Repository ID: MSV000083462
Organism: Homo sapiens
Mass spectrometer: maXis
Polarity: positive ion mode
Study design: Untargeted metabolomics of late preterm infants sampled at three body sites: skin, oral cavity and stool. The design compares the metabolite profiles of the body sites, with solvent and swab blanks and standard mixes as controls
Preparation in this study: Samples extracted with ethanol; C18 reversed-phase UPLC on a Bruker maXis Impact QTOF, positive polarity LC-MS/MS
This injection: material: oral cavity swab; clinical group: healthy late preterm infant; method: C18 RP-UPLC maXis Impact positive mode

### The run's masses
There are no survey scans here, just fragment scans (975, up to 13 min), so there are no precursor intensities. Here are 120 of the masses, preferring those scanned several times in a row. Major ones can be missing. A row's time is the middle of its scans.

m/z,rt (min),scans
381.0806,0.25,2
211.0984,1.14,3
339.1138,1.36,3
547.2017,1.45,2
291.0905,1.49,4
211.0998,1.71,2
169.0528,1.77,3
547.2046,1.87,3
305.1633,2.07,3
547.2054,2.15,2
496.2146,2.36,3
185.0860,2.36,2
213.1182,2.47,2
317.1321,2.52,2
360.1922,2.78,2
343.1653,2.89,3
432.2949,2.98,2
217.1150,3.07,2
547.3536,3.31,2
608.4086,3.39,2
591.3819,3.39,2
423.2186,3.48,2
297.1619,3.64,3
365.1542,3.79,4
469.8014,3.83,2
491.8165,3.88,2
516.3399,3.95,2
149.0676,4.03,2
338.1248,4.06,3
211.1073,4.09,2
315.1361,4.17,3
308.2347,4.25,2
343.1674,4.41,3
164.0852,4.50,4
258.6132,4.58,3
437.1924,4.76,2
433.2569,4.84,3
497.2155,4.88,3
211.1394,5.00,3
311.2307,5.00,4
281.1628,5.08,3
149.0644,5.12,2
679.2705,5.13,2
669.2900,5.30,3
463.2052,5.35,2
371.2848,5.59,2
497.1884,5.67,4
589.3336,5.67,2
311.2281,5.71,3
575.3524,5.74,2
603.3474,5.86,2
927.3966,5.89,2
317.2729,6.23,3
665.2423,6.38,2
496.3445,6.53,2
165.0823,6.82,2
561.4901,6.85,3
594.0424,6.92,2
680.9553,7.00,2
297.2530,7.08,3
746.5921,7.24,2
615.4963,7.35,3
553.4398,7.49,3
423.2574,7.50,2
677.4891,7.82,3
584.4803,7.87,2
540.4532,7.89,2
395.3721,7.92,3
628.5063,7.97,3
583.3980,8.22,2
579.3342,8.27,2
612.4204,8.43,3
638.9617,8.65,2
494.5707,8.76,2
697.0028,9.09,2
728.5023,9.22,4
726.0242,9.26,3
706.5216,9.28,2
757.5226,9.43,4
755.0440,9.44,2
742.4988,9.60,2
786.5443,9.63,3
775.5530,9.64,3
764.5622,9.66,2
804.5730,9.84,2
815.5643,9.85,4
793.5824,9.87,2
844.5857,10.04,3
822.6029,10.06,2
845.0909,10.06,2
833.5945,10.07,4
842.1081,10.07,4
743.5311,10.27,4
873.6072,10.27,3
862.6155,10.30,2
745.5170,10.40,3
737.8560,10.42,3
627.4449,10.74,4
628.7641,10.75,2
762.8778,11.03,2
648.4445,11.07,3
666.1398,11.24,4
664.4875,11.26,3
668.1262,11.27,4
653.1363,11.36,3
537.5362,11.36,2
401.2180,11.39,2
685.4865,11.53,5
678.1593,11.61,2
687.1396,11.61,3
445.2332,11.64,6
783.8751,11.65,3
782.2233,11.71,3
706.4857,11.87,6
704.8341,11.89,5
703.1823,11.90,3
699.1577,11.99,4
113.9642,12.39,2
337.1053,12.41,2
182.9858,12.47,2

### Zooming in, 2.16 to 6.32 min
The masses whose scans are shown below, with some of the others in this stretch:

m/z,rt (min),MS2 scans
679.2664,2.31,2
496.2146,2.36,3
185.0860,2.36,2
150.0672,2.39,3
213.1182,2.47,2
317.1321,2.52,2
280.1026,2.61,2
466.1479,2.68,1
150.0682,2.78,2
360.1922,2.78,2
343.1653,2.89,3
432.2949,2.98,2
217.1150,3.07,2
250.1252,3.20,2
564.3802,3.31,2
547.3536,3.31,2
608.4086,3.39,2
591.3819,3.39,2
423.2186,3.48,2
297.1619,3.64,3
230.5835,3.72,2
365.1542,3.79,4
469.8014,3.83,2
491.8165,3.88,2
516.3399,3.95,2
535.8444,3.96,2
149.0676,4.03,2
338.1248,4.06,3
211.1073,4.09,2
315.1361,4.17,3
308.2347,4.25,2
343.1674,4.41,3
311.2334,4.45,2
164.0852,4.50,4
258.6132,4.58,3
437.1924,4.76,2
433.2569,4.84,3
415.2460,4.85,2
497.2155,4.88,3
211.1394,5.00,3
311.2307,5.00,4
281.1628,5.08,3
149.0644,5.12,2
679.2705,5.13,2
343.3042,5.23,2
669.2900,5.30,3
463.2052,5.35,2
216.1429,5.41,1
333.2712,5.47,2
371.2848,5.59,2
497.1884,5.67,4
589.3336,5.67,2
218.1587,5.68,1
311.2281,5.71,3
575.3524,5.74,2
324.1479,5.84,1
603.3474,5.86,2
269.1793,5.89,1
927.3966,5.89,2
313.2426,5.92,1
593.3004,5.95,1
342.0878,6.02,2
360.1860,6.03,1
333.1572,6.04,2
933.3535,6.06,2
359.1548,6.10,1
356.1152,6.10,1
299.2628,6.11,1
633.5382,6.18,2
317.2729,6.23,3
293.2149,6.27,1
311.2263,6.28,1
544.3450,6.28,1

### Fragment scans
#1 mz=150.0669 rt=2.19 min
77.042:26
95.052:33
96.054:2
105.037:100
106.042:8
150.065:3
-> Ion C7H8N3O+, likely [M+H]+ of C7H7N3O; structure open. Much of the strong signal is not assigned to this ion.

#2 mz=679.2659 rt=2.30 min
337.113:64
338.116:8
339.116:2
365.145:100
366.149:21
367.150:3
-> Ranked ion formulas (unconfirmed): C33H43O15+ 0.13.

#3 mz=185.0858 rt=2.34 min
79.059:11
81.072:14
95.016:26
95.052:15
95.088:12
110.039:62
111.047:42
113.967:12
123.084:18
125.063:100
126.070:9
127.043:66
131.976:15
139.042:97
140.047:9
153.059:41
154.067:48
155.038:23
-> Neutral losses: CH4O to 153.059, C2H4O2 to 125.063. By mass alone: 81.072 C6H9+.

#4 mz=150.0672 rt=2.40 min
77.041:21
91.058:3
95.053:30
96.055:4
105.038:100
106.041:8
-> Ion C7H8N3O+, likely [M+H]+ of C7H7N3O; structure open. Much of the strong signal is not assigned to this ion.

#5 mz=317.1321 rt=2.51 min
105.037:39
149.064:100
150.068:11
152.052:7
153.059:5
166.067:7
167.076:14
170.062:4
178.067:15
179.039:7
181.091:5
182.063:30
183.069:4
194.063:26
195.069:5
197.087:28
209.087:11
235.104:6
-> Ranked ion formulas (unconfirmed): C17H21N2O2S+ 0.39.

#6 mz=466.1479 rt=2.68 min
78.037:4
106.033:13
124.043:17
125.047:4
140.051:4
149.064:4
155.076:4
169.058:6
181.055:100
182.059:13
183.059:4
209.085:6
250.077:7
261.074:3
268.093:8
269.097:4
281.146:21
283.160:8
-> Ranked ion formulas (unconfirmed): C21H28N3O5S2+ 0.09.

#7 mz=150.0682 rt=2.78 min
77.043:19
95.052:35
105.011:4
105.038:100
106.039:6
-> Best ion formula, uncertain: C7H8N3O+. A better scan would help confirm this. Much of the strong signal is not assigned to this ion.

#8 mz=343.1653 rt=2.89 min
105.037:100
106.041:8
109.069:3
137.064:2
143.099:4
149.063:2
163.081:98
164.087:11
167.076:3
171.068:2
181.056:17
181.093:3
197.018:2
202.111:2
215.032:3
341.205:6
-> Best ion formula, uncertain: C19H23N2O4+. A better scan would help confirm this. Much of the strong signal is not assigned to this ion.

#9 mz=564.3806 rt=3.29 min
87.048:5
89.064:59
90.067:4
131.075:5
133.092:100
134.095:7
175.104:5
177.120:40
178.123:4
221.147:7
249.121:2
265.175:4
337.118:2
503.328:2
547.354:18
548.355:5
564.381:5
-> Best ion formula, uncertain: C28H54NO10+. The call may need more than this one scan. Much of the strong signal is not assigned to this ion.

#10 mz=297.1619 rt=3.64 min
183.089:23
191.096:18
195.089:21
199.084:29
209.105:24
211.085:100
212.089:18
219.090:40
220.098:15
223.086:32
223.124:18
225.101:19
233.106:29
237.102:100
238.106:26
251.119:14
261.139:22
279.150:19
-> Best ion formula, uncertain: C18H21N2O2+. A better scan would help confirm this.
Assigned peaks: m/z 211.085 C13H11N2O+ (C5H10O lost) | m/z 219.090 C15H11N2+ | m/z 223.086 C14H11N2O+ (C4H10O lost) | m/z 223.124 C15H15N2+ (C3H6O2 lost) | m/z 225.101 C14H13N2O+ (C4H8O lost) | m/z 233.106 C16H13N2+ | m/z 237.102 C15H13N2O+ (C3H8O lost) | m/z 251.119 C16H15N2O+ (C2H6O lost) | m/z 261.139 C18H17N2+ (2 H2O lost) | m/z 279.150 C18H19N2O+ (H2O lost)

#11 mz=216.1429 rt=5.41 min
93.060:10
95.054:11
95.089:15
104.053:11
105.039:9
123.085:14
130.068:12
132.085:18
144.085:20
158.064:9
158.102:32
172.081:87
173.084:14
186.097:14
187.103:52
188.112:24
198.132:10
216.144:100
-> Neutral losses: H2O to 198.132, C2H4 to 188.112. Ranked ion formulas (unconfirmed): C11H22NOS+ 0.70. The first would be C11H21NOS as [M+H]+. Under C11H22NOS+: fragments: 198.132 C11H20NS+, 188.112 C9H18NOS+, 186.097 C9H16NOS+, 172.081 C8H14NOS+, 158.102 C8H16NS+, 158.064 C7H12NOS+, 144.085 C7H14NS+, 132.085 C6H14NS+, 130.068 C6H12NS+, 104.053 C4H10NS+.

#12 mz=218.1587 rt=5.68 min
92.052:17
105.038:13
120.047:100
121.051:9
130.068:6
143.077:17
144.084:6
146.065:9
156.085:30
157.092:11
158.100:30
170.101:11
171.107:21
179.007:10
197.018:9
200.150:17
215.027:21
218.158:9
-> Neutral losses: H2O to 200.150. Ranked ion formulas (unconfirmed): C11H24NOS+ 0.52. The first would be C11H23NOS as [M+H]+. Under C11H24NOS+: fragments: 170.101 C9H16NS+, 158.100 C8H16NS+, 156.085 C8H14NS+, 146.065 C6H12NOS+, 144.084 C7H14NS+, 130.068 C6H12NS+, 120.047 C4H10NOS+, 105.038 C4H9OS+, 92.052 C3H10NS+.

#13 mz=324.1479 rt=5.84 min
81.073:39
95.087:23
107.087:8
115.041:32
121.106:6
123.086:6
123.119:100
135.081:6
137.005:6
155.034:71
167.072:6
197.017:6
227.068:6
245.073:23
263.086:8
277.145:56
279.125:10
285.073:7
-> Neutral losses: CH3NO to 279.125. By mass alone: 107.087 C8H11+, 95.087 C7H11+.

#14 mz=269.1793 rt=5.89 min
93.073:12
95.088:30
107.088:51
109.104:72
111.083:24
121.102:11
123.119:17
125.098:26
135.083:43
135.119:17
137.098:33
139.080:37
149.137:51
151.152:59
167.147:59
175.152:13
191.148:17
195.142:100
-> By mass alone: 137.098 C9H13O+, 125.098 C8H13O+, 123.119 C9H15+, 121.102 C9H13+, 107.088 C8H11+, 95.088 C7H11+.

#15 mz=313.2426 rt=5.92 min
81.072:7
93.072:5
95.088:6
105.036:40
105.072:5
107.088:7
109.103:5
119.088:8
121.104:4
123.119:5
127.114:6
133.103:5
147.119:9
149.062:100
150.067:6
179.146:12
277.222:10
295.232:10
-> Neutral losses: H2O to 295.232. By mass alone: 109.103 C8H13+, 93.072 C7H9+, 81.072 C6H9+.

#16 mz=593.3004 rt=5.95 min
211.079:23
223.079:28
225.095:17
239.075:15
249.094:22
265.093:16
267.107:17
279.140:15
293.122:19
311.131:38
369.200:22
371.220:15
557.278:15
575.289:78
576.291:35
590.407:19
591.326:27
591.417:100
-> Neutral losses: H2O to 575.289, 2 H2O to 557.278.

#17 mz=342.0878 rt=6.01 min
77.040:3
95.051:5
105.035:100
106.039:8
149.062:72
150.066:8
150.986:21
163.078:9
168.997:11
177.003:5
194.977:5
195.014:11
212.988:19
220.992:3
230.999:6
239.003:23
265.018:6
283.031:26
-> Ranked ion formulas (unconfirmed): C10H21N3O6PS+ 0.37.

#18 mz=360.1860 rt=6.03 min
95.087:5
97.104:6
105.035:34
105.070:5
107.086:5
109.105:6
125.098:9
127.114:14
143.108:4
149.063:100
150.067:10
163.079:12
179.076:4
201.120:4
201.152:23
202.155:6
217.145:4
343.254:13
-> Composition C20H26NO5+; not identified further. Much of the strong signal is not assigned to this ion.

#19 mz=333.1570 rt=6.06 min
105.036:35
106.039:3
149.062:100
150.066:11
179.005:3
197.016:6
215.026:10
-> Best ion formula, uncertain: C16H21N4O4+. The call may need more than this one scan. Much of the strong signal is not assigned to this ion.

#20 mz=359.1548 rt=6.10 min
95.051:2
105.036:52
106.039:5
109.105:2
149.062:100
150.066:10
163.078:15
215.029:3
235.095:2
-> Ranked ion formulas (unconfirmed): C18H23N4O2S+ 0.33.

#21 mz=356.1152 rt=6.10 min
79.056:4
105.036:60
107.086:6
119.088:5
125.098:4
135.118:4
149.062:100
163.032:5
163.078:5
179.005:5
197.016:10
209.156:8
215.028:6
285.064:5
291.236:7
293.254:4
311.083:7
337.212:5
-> By mass alone: 107.086 C8H11+. Ranked ion formulas (unconfirmed): C16H22NO6S+ 0.27.

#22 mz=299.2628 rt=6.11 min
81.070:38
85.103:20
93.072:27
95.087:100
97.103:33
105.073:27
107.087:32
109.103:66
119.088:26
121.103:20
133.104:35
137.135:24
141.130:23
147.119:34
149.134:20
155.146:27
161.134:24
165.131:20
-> By mass alone: 97.103 C7H13+, 95.087 C7H11+, 85.103 C6H13+.

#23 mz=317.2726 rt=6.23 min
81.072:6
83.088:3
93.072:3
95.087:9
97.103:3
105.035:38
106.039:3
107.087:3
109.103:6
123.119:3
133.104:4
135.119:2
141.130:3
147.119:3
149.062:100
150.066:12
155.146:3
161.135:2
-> Composition C18H37O4+; not identified further. A better scan would help confirm this. Much of the strong signal is not assigned to this ion.

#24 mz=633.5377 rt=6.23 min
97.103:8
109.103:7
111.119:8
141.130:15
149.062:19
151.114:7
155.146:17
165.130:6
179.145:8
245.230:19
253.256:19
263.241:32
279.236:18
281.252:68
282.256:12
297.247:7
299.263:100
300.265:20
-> Best ion formula, uncertain: C36H73O8+. A better scan would help confirm this. Much of the strong signal is not assigned to this ion.

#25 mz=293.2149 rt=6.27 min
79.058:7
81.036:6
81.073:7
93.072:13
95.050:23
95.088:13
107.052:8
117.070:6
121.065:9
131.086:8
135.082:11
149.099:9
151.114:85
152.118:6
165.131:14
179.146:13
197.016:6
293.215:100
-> Composition C18H29O3+; not identified further. A better scan would help confirm this.

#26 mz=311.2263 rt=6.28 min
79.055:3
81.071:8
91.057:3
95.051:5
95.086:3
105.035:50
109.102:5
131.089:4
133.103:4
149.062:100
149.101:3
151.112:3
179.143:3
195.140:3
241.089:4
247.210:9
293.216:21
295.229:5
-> Ion C18H31O4+, likely [M+H]+ of C18H30O4; structure open. Much of the strong signal is not assigned to this ion.

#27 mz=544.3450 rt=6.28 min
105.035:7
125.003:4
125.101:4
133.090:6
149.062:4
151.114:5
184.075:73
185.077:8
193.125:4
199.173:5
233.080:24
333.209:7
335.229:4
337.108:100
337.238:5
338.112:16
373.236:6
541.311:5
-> Best ion formula, uncertain: C28H51NO7P+. Much of the strong signal is not assigned to this ion.

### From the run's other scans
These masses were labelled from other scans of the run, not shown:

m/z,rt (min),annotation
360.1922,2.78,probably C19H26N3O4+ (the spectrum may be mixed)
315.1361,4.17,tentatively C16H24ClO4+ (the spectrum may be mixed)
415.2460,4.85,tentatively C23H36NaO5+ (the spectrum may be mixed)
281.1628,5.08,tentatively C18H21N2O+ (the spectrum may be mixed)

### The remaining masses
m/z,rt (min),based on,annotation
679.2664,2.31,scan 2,unknown
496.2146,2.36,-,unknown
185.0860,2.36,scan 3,unknown
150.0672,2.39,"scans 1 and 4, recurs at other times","probably C7H7N3O [M+H]+ (the spectrum may be mixed) (perhaps background, or a peak's tail)"
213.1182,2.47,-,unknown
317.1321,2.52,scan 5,unknown
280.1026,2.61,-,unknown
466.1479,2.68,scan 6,unknown
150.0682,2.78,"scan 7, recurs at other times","tentatively C7H8N3O+ (the spectrum may be mixed) (perhaps background, or a peak's tail)"
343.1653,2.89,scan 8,tentatively C19H23N2O4+ (the spectrum may be mixed)
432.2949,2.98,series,"likely a PEG-type polymer or detergent, in a series with steps of C2H4O"
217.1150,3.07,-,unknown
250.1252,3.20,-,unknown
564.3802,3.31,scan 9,"tentatively C28H54NO10+ (the spectrum may be mixed), in a PEG-type series, so probably a contaminant"
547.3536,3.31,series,"likely a PEG-type polymer or detergent, in a series with steps of C2H4O"
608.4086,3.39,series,"likely a PEG-type polymer or detergent, in a series with steps of C2H4O"
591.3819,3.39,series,"likely a PEG-type polymer or detergent, in a series with steps of C2H4O"
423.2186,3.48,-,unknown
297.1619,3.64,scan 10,tentatively C18H21N2O2+
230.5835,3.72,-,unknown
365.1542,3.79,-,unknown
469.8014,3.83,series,"likely a PEG-type polymer or detergent, in a series with steps of C2H4O"
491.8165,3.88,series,"likely a PEG-type polymer or detergent, in a series with steps of C2H4O"
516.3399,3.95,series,"likely a PEG-type polymer or detergent, in a series with steps of C2H4O"
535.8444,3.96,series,"likely a PEG-type polymer or detergent, in a series with steps of C2H4O"
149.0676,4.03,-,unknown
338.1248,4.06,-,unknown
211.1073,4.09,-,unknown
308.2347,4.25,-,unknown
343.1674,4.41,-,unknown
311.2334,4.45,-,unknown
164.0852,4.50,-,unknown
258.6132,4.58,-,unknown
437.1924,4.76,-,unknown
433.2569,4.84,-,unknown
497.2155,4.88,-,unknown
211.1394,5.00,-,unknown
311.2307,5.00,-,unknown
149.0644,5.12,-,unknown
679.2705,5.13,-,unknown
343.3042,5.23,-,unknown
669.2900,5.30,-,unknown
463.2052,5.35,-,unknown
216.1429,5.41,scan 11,unknown
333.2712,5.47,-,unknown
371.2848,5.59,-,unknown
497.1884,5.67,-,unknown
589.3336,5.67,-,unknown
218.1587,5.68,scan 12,unknown
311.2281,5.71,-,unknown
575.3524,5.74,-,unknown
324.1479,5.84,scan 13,unknown
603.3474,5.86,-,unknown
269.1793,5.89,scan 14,unknown
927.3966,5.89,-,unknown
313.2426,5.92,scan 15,unknown
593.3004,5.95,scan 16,unknown
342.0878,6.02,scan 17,unknown
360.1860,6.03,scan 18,probably C20H26NO5+ (the spectrum may be mixed)
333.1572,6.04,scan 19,tentatively C16H21N4O4+ (the spectrum may be mixed)
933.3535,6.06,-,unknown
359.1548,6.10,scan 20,unknown
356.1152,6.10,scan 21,unknown
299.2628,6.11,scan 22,unknown
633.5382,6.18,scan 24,tentatively C36H73O8+ (the spectrum may be mixed)
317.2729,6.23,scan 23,probably C18H37O4+ (the spectrum may be mixed)
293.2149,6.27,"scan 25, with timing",probably [M+H-H2O]+ of the molecule that gives 311.2263 (C18H30O4)
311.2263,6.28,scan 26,probably C18H30O4 [M+H]+ (the spectrum may be mixed)
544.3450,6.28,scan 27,tentatively C28H51NO7P+ (the spectrum may be mixed)

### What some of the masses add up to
- At 6.28 min, 2 masses probably come from one molecule, C18H30O4: 311.2263 [M+H]+ and 293.2149 [M+H-H2O]+.